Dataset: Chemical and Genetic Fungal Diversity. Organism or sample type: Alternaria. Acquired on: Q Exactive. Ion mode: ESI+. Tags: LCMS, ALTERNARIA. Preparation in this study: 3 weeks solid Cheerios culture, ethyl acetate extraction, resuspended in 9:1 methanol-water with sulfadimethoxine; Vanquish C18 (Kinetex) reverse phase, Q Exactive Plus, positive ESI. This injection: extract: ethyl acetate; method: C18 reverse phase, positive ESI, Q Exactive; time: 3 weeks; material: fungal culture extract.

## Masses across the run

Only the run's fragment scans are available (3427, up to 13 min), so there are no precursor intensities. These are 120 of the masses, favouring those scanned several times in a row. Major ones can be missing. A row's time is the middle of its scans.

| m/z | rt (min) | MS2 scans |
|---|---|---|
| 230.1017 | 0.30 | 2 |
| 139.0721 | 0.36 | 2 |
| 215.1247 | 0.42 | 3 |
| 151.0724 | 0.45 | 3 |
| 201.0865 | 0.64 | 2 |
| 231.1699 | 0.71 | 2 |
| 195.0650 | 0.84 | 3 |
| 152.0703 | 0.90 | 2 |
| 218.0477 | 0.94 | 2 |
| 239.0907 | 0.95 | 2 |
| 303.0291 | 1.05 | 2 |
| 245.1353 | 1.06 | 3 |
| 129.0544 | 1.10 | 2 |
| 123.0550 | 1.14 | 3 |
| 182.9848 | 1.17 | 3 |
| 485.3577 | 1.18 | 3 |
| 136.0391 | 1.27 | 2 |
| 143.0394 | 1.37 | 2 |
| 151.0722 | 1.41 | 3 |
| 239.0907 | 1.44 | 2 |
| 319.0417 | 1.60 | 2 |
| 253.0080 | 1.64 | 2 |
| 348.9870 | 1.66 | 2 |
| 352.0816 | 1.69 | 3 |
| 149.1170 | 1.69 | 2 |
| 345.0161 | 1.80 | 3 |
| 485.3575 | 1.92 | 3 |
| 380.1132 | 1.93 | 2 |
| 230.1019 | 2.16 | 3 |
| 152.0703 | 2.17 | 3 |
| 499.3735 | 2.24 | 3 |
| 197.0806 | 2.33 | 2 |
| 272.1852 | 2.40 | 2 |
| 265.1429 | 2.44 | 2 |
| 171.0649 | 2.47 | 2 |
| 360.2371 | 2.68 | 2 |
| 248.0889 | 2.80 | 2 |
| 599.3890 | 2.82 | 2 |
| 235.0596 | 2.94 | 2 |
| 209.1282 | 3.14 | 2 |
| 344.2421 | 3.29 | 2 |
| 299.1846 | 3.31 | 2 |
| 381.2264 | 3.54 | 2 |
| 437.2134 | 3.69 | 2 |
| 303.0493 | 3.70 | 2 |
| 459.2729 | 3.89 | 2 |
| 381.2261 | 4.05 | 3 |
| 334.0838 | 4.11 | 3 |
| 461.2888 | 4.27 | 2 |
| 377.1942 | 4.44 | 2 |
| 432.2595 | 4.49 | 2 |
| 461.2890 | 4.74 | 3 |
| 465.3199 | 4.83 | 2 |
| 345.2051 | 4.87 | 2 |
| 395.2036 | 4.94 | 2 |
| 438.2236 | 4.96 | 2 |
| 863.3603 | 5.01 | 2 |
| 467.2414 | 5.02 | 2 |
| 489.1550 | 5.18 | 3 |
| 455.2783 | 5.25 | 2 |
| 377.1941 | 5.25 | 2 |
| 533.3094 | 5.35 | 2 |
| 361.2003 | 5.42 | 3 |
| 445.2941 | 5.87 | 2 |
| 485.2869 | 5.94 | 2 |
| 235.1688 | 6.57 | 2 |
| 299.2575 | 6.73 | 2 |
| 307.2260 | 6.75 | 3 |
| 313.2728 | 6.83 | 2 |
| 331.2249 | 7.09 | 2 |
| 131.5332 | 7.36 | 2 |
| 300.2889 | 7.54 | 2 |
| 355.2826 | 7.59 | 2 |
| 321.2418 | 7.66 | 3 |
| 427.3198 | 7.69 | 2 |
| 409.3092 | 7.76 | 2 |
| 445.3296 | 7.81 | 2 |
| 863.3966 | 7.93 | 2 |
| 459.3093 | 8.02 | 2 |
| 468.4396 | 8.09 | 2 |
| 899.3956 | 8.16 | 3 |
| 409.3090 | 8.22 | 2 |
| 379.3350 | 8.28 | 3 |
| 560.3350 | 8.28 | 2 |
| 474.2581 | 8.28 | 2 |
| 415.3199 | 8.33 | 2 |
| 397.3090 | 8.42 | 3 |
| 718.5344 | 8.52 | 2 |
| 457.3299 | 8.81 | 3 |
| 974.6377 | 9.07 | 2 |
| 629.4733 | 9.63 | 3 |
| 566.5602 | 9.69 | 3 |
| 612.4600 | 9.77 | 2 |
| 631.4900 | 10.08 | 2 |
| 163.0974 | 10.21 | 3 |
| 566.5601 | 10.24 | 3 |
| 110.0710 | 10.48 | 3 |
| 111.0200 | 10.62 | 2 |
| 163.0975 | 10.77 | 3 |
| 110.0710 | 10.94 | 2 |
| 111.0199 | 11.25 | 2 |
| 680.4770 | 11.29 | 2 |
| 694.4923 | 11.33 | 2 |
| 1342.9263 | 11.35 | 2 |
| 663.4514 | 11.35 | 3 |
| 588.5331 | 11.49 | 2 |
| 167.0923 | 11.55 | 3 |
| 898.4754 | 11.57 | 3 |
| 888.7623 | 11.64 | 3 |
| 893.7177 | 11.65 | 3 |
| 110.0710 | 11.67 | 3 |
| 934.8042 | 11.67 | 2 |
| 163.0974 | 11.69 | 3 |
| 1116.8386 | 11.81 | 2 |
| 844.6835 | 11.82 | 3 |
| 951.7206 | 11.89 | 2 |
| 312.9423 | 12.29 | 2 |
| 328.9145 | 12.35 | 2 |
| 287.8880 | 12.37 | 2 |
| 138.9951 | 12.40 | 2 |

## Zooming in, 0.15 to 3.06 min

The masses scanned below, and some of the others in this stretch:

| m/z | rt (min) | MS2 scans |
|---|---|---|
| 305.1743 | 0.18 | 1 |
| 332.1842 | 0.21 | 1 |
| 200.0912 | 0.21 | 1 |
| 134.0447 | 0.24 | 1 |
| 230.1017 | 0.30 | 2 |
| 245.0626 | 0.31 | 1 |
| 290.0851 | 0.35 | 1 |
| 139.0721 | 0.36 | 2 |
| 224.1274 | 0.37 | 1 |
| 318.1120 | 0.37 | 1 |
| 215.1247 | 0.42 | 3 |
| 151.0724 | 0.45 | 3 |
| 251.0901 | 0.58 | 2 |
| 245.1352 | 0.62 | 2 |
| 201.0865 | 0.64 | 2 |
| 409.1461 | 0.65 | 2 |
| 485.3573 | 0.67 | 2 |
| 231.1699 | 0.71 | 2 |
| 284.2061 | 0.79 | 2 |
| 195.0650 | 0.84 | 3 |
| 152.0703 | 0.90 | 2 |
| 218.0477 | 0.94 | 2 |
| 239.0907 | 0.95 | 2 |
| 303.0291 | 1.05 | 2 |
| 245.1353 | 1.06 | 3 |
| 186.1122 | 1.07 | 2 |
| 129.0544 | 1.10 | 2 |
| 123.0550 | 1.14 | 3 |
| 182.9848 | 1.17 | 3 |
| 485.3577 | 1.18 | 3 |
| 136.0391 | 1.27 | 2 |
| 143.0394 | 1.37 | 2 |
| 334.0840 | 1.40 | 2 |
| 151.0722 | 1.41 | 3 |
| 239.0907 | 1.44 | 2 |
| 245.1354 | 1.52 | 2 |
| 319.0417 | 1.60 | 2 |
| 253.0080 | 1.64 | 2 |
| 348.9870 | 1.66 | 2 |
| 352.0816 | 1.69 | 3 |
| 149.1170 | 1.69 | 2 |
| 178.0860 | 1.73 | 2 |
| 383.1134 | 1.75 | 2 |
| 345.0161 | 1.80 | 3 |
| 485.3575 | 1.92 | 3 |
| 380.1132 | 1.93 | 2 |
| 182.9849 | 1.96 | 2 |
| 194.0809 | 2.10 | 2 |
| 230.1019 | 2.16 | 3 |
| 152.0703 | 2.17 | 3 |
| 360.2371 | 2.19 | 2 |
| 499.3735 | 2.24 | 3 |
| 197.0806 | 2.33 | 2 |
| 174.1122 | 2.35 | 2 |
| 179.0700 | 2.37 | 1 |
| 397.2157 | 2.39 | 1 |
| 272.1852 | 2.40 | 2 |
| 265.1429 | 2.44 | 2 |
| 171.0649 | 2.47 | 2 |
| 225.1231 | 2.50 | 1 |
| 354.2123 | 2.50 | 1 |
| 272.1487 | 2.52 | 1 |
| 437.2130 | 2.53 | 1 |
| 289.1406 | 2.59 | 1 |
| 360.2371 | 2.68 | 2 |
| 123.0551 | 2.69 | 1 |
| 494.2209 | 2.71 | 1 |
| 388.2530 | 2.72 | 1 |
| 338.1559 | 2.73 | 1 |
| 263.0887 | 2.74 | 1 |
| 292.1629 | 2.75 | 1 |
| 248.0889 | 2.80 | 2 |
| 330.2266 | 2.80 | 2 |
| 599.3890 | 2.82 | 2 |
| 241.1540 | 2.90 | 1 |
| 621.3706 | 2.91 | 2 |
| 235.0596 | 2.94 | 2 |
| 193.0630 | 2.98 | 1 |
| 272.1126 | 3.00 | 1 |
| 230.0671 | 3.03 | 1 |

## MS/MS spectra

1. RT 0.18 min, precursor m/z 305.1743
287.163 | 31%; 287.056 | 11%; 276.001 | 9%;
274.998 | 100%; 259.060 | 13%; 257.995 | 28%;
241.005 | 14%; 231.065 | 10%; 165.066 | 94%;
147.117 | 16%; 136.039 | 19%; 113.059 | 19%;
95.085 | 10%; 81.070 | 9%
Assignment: Ion formula probably C18H25O4+. Much of the strong signal is not assigned to this ion.

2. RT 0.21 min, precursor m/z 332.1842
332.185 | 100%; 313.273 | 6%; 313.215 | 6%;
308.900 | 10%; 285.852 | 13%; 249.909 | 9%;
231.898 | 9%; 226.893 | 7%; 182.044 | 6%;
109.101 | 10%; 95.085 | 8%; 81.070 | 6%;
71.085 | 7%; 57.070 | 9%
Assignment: Composition C19H26NO4+; not identified further. A better scan would help confirm this.
Fragment ions: 57.070: C4H9+; 71.085: C5H11+; 81.070: C6H9+; 95.085: C7H11+; 109.101: C8H13+; 182.044: C8H8NO4+; 332.185: precursor

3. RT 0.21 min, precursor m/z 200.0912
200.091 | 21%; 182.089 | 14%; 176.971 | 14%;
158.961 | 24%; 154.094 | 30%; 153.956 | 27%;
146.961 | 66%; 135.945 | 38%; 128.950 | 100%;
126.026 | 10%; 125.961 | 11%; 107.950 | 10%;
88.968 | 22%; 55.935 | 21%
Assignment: Ion formula probably C9H14NO4+. This ion alone may not settle the call. Much of the strong signal is not assigned to this ion.

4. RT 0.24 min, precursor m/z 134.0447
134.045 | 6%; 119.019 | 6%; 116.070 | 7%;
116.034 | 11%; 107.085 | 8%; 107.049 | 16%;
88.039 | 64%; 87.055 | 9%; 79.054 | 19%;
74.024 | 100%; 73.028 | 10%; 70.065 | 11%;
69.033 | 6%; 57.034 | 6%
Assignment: Tentatively Aspartic acid, NC(CC(=O)O)C(=O)O or a related isomer (C4H7NO4, [M+H]+). Class: Carboxylic acids and derivatives.
Ranked candidates for C4H7NO4 [M+H]+: Aspartic acid, NC(CC(=O)O)C(=O)O (39%); 2-acetyloxy-2-aminoacetic acid, CC(=O)OC(N)C(=O)O (3%); other (58%)
Fragment ions: 57.034: C3H5O+; 73.028: C3H5O2+; 74.024: C2H4NO2+; 88.039: C3H6NO2+; 116.034: C4H6NO3+; 134.045: precursor

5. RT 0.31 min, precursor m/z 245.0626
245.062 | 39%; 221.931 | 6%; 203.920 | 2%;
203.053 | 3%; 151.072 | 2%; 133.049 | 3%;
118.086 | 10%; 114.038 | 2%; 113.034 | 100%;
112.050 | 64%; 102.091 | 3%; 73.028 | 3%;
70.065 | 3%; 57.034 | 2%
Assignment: Ion formula probably C8H14NaO7+. This ion alone may not settle the call. Much of the strong signal is not assigned to this ion.

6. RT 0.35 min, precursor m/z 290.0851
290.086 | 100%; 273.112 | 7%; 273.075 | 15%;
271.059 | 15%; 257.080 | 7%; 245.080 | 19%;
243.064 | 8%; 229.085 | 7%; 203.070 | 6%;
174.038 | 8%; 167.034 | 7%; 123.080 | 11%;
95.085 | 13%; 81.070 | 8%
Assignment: Likely metal adduct ion.

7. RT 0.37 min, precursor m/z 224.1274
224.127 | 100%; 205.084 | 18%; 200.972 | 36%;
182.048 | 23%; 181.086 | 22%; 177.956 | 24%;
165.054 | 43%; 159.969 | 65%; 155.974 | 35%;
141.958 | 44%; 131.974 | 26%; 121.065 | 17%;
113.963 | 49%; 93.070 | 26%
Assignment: Ion formula probably C12H18NO3+. A better scan would help confirm this.

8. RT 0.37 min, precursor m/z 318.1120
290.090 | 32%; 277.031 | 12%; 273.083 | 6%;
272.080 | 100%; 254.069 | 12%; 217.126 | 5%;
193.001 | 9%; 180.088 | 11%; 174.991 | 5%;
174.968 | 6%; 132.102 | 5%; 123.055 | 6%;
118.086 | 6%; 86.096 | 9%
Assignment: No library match. Formula: undetermined. Fragments with one fitting formula: 123.055 C6H7N2O+, 118.086 C5H12NO2+, 86.096 C5H12N+.

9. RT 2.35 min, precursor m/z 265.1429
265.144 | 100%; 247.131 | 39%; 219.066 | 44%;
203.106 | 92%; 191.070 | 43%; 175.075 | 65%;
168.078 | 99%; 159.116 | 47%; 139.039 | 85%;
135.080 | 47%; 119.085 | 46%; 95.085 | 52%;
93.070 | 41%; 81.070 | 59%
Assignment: C15H21O4+; most likely C15H20O4 as [M+H]+. No structure assigned.
Fragment ions: 81.070: C6H9+; 93.070: C7H9+; 95.085: C7H11+; 119.085: C9H11+; 135.080: C9H11O+; 139.039: C7H7O3+; 159.116: C12H15+; 168.078: C9H12O3+•; 175.075: C11H11O2+; 191.070: C11H11O3+; 203.106: C13H15O2+; 265.144: precursor

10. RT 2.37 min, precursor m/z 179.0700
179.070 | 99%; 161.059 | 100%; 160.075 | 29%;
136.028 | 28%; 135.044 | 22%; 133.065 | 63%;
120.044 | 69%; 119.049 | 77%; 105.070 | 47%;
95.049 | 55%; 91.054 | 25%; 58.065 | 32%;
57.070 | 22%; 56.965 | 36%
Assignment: C10H11O3+; most likely C10H10O3 as [M+H]+. No structure assigned.
Fragment ions: 91.054: C7H7+; 95.049: C6H7O+; 105.070: C8H9+; 119.049: C8H7O+; 133.065: C9H9O+; 135.044: C8H7O2+; 161.059: C10H9O2+; 179.070: precursor

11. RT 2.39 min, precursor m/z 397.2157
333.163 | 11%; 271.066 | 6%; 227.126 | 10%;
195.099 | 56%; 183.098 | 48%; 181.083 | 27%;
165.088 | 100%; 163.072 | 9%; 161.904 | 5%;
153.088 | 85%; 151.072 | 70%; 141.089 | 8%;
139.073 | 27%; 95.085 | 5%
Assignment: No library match. Formula: undetermined. Fragments with one fitting formula: 95.085 C7H11+.

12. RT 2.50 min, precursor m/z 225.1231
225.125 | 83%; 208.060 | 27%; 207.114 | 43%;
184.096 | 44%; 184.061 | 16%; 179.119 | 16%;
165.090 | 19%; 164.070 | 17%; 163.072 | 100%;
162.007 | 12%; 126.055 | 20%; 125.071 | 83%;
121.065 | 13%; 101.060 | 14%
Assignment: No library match. Formula: undetermined. Losses from the precursor: CH2O2 to 179.119. Fragments with one fitting formula: 126.055 C6H8NO2+, 125.071 C6H9N2O+, 121.065 C8H9O+, 101.060 C5H9O2+.

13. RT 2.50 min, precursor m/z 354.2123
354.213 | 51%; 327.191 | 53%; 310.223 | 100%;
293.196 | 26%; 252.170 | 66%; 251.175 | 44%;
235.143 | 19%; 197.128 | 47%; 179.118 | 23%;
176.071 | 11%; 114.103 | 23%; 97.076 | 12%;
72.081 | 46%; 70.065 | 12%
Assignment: Ion formula probably C16H28N5O4+.
Fragment ions: 70.065: C4H8N+; 72.081: C4H10N+; 97.076: C5H9N2+; 114.103: C5H12N3+; 176.071: C10H10NO2+; 179.118: C10H15N2O+; 197.128: C10H17N2O2+; 235.143: C13H19N2O2+; 251.175: C14H23N2O2+; 252.170: C13H22N3O2+; 293.196: C15H25N4O2+; 310.223: C15H28N5O2+; 354.213: precursor

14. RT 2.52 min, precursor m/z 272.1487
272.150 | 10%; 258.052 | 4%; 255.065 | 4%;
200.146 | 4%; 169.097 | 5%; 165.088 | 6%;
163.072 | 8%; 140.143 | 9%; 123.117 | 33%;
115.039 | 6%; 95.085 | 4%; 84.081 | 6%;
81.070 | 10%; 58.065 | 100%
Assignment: Ion formula probably C13H22NO5+. A better scan would help confirm this.
Fragment ions: 58.065: C3H8N+; 81.070: C6H9+; 84.081: C5H10N+; 95.085: C7H11+; 115.039: C5H7O3+; 123.117: C9H15+; 140.143: C9H18N+; 272.150: precursor

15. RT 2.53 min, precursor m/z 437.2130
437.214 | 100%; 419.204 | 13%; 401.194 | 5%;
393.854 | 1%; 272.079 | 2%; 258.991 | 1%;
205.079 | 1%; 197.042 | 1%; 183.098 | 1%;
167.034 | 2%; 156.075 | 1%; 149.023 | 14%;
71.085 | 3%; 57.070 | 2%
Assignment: C21H34NaO8+; most likely C21H34O8 as [M+Na]+. No structure assigned.
Fragment ions: 57.070: C4H9+; 71.085: C5H11+; 149.023: C8H5O3+; 167.034: C8H7O4+; 183.098: C8H16NaO3+; 197.042: C7H10NaO5+; 419.204: C21H32NaO7+; 437.214: precursor

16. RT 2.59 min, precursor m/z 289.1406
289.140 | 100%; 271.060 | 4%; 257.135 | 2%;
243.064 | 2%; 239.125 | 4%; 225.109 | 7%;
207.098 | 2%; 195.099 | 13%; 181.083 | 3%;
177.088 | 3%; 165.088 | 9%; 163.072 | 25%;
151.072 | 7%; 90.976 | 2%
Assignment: C15H22NaO4+; most likely C15H22O4 as [M+Na]+. No structure assigned.
Fragment ions: 151.072: C7H12NaO2+; 163.072: C8H12NaO2+; 165.088: C8H14NaO2+; 177.088: C9H14NaO2+; 181.083: C8H14NaO3+; 195.099: C9H16NaO3+; 207.098: C10H16NaO3+; 225.109: C10H18NaO4+; 239.125: C11H20NaO4+; 289.140: precursor

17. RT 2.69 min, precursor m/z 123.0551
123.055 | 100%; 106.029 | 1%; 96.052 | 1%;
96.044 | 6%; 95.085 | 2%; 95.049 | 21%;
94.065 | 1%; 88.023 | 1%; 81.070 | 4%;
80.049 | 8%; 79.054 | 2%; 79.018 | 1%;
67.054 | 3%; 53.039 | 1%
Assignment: Composition C6H7N2O+; not identified further.

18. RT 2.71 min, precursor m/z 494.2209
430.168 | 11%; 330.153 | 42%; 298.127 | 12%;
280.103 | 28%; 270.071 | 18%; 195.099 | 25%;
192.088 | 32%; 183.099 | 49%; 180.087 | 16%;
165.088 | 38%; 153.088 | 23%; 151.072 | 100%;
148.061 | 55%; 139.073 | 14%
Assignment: Ion formula probably C22H32N5O8+. This spectrum alone may not be enough to confirm it.
Fragment ions: 148.061: C6H6N5+; 180.087: C7H10N5O+; 183.099: C8H13N3O2+•; 192.088: C8H10N5O+; 270.071: C10H12N3O6+; 298.127: C14H20NO6+

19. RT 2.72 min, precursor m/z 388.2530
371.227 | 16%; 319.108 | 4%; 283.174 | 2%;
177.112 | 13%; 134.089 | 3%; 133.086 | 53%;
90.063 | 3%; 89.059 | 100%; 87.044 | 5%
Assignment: [M+NH4]+ of C16H34O9, probably Octaethylene glycol, OCCOCCOCCOCCOCCOCCOCCOCCO. Class: Organooxygen compounds.
Ranked candidates for C16H34O9 [M+NH4]+: Octaethylene glycol, OCCOCCOCCOCCOCCOCCOCCOCCO (90%); other (10%)
Fragment ions: 87.044: C4H7O2+; 89.059: C4H9O2+ from *CCOCCO; 133.086: C6H13O3+ from *CCOCCOCCO; 177.112: C8H17O4+ from *CCOCCOCCOCCO; 371.227: C16H35O9+

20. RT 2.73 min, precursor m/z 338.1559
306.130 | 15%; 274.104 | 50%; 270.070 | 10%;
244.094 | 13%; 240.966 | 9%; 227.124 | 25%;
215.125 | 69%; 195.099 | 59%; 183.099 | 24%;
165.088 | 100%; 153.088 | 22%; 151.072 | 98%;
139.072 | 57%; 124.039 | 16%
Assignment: Ion formula probably C15H25NNaO6+. A better scan would help confirm this.
Fragment ions: 124.039: C6H6NO2+; 139.072: C6H12NaO2+; 151.072: C7H12NaO2+; 153.088: C7H14NaO2+; 165.088: C8H14NaO2+; 183.099: C8H16NaO3+; 195.099: C9H16NaO3+; 215.125: C9H20NaO4+; 227.124: C10H20NaO4+; 306.130: C14H21NNaO5+

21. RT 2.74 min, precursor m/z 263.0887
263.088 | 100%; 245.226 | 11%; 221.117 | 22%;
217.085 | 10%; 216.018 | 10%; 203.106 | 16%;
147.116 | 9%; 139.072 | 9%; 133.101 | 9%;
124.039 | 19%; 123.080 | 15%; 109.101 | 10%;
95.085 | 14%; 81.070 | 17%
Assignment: C12H16NaO5+; most likely C12H16O5 as [M+Na]+. No structure assigned. A better scan would help confirm this.
Fragment ions: 81.070: C6H9+; 95.085: C7H11+; 109.101: C8H13+; 123.080: C8H11O+; 133.101: C10H13+; 139.072: C6H12NaO2+; 263.088: precursor

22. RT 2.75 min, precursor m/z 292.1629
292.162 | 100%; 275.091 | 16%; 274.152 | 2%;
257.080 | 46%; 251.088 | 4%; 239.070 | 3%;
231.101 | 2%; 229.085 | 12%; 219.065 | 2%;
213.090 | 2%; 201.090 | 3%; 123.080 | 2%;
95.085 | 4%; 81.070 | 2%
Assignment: Ion formula probably C13H23N3NaO3+. This ion alone may not settle the call.

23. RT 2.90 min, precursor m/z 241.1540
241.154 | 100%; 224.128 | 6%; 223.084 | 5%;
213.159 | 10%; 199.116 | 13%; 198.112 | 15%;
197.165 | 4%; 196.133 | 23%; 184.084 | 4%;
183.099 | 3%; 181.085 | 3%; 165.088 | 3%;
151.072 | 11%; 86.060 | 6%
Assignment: Ion formula probably C12H21N2O3+.
Fragment ions: 86.060: C4H8NO+; 181.085: C10H13O3+; 184.084: C8H12N2O3+•; 196.133: C11H18NO2+; 197.165: C11H21N2O+; 198.112: C10H16NO3+; 213.159: C11H21N2O2+; 224.128: C12H18NO3+; 241.154: precursor

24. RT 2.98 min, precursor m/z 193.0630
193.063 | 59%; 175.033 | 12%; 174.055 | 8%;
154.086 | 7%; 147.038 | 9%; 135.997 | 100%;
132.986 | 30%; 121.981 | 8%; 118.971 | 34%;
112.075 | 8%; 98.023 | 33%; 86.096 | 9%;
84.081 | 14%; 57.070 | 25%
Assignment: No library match. Formula: undetermined. Fragments with one fitting formula: 112.075 C6H10NO+, 86.096 C5H12N+, 84.081 C5H10N+, 57.070 C4H9+.

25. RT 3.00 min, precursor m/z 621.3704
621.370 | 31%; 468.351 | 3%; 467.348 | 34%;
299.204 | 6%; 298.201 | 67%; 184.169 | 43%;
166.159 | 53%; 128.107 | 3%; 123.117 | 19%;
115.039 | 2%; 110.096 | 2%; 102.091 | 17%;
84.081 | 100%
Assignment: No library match. Formula: undetermined. Fragments with one fitting formula: 166.159 C11H20N+, 123.117 C9H15+, 102.091 C5H12NO+, 84.081 C5H10N+. Possible markers: 84.081 (lysine or pipecolate immonium).

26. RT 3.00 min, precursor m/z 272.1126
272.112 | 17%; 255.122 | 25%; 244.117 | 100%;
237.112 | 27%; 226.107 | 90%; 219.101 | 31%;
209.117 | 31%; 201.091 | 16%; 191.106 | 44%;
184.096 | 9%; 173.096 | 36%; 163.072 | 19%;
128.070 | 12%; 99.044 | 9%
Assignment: Ion formula probably C12H18NO6+. A better scan would help confirm this.

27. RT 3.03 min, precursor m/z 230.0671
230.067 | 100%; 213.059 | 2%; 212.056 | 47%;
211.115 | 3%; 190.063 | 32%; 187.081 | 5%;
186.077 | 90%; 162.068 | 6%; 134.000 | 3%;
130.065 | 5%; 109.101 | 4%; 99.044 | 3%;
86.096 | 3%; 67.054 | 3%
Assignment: Ion formula probably C10H8N5O2+.
Ranked candidates for C10H7N5O2 [M+H]+: Fusatinic acid, O=C(O)c1ccn(-c2ncnc3nc[nH]c23)c1 (38%); other (62%)
Fragment ions: 186.077: C9H8N5+; 212.056: C10H6N5O+; 230.067: precursor

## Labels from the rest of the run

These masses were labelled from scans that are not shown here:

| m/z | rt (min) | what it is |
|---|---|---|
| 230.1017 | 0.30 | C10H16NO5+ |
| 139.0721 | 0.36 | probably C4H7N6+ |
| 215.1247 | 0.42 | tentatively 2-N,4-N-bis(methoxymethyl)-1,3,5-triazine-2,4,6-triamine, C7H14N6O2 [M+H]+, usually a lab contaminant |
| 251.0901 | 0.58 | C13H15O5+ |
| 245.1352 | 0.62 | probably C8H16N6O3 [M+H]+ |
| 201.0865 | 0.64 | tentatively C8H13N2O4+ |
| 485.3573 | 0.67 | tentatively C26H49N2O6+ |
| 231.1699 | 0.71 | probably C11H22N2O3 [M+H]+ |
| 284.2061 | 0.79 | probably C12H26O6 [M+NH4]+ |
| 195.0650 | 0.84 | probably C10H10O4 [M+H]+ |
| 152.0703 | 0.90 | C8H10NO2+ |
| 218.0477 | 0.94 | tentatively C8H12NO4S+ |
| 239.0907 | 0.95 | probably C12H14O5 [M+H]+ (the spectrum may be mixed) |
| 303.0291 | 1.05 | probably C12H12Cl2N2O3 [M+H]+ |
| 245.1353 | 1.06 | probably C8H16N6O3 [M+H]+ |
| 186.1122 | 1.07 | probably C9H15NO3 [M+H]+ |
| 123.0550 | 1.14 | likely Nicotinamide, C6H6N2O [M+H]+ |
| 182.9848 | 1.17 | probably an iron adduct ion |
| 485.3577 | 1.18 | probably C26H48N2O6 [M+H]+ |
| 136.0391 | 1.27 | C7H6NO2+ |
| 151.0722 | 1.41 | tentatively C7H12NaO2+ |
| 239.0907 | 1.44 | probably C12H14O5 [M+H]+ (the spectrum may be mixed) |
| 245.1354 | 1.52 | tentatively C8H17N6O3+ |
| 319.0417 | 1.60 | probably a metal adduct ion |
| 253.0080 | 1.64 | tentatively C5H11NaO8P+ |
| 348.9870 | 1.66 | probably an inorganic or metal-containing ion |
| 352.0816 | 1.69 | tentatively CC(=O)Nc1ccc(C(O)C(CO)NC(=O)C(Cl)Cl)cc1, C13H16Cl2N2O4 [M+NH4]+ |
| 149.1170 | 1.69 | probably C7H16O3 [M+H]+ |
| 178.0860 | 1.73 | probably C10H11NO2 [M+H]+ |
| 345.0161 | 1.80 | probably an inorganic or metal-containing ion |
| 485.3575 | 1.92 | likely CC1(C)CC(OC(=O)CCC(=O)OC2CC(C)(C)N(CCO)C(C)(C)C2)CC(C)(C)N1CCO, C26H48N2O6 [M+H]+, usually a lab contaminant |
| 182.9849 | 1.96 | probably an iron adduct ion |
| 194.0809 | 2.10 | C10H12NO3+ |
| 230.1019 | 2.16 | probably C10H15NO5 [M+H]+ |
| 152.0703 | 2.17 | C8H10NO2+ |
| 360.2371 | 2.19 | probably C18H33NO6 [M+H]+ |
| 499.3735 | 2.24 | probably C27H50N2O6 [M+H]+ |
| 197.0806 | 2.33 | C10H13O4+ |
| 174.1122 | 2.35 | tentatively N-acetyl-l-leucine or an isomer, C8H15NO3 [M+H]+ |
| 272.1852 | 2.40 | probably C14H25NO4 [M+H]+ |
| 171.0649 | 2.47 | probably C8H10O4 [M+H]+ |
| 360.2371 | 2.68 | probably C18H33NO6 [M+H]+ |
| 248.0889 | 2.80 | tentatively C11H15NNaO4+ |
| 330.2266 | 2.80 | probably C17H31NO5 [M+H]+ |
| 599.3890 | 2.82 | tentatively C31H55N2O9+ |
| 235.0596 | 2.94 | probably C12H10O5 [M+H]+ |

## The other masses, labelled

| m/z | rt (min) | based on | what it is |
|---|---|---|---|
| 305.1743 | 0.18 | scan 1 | tentatively C18H25O4+ (the spectrum may be mixed) |
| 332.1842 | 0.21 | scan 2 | probably C19H26NO4+ |
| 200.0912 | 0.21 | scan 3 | tentatively C9H14NO4+ (the spectrum may be mixed) |
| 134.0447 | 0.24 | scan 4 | tentatively Aspartic acid or an isomer, C4H7NO4 [M+H]+ |
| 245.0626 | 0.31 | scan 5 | tentatively C8H14NaO7+ (the spectrum may be mixed) |
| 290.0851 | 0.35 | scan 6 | probably a metal adduct ion |
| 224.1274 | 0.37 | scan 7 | tentatively C12H18NO3+ |
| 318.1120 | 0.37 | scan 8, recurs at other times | unknown (perhaps background, or a peak's tail) |
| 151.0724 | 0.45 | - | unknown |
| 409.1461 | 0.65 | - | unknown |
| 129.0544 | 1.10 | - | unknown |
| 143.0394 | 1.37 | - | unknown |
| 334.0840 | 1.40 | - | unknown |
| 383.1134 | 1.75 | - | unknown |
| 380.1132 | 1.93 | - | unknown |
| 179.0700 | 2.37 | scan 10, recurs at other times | probably C10H10O3 [M+H]+ (perhaps background, or a peak's tail) |
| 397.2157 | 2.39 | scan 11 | unknown |
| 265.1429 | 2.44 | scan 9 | probably C15H20O4 [M+H]+ |
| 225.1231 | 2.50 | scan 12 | unknown |
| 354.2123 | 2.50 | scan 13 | tentatively C16H28N5O4+ |
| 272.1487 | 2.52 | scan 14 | tentatively C13H22NO5+ |
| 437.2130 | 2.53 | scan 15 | probably C21H34O8 [M+Na]+ |
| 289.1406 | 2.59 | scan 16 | probably C15H22O4 [M+Na]+ |
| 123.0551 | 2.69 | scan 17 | probably C6H7N2O+ |
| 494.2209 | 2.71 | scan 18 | tentatively C22H32N5O8+ |
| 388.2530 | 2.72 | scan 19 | likely Octaethylene glycol, C16H34O9 [M+NH4]+, usually a lab contaminant |
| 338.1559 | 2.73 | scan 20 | tentatively C15H25NNaO6+ |
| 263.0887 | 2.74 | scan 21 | probably C12H16O5 [M+Na]+ |
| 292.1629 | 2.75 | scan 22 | tentatively C13H23N3NaO3+ |
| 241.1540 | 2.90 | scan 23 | tentatively C12H21N2O3+ |
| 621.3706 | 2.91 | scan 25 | unknown |
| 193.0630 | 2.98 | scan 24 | unknown |
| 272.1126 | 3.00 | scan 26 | tentatively C12H18NO6+ |
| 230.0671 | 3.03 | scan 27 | tentatively C10H8N5O2+ |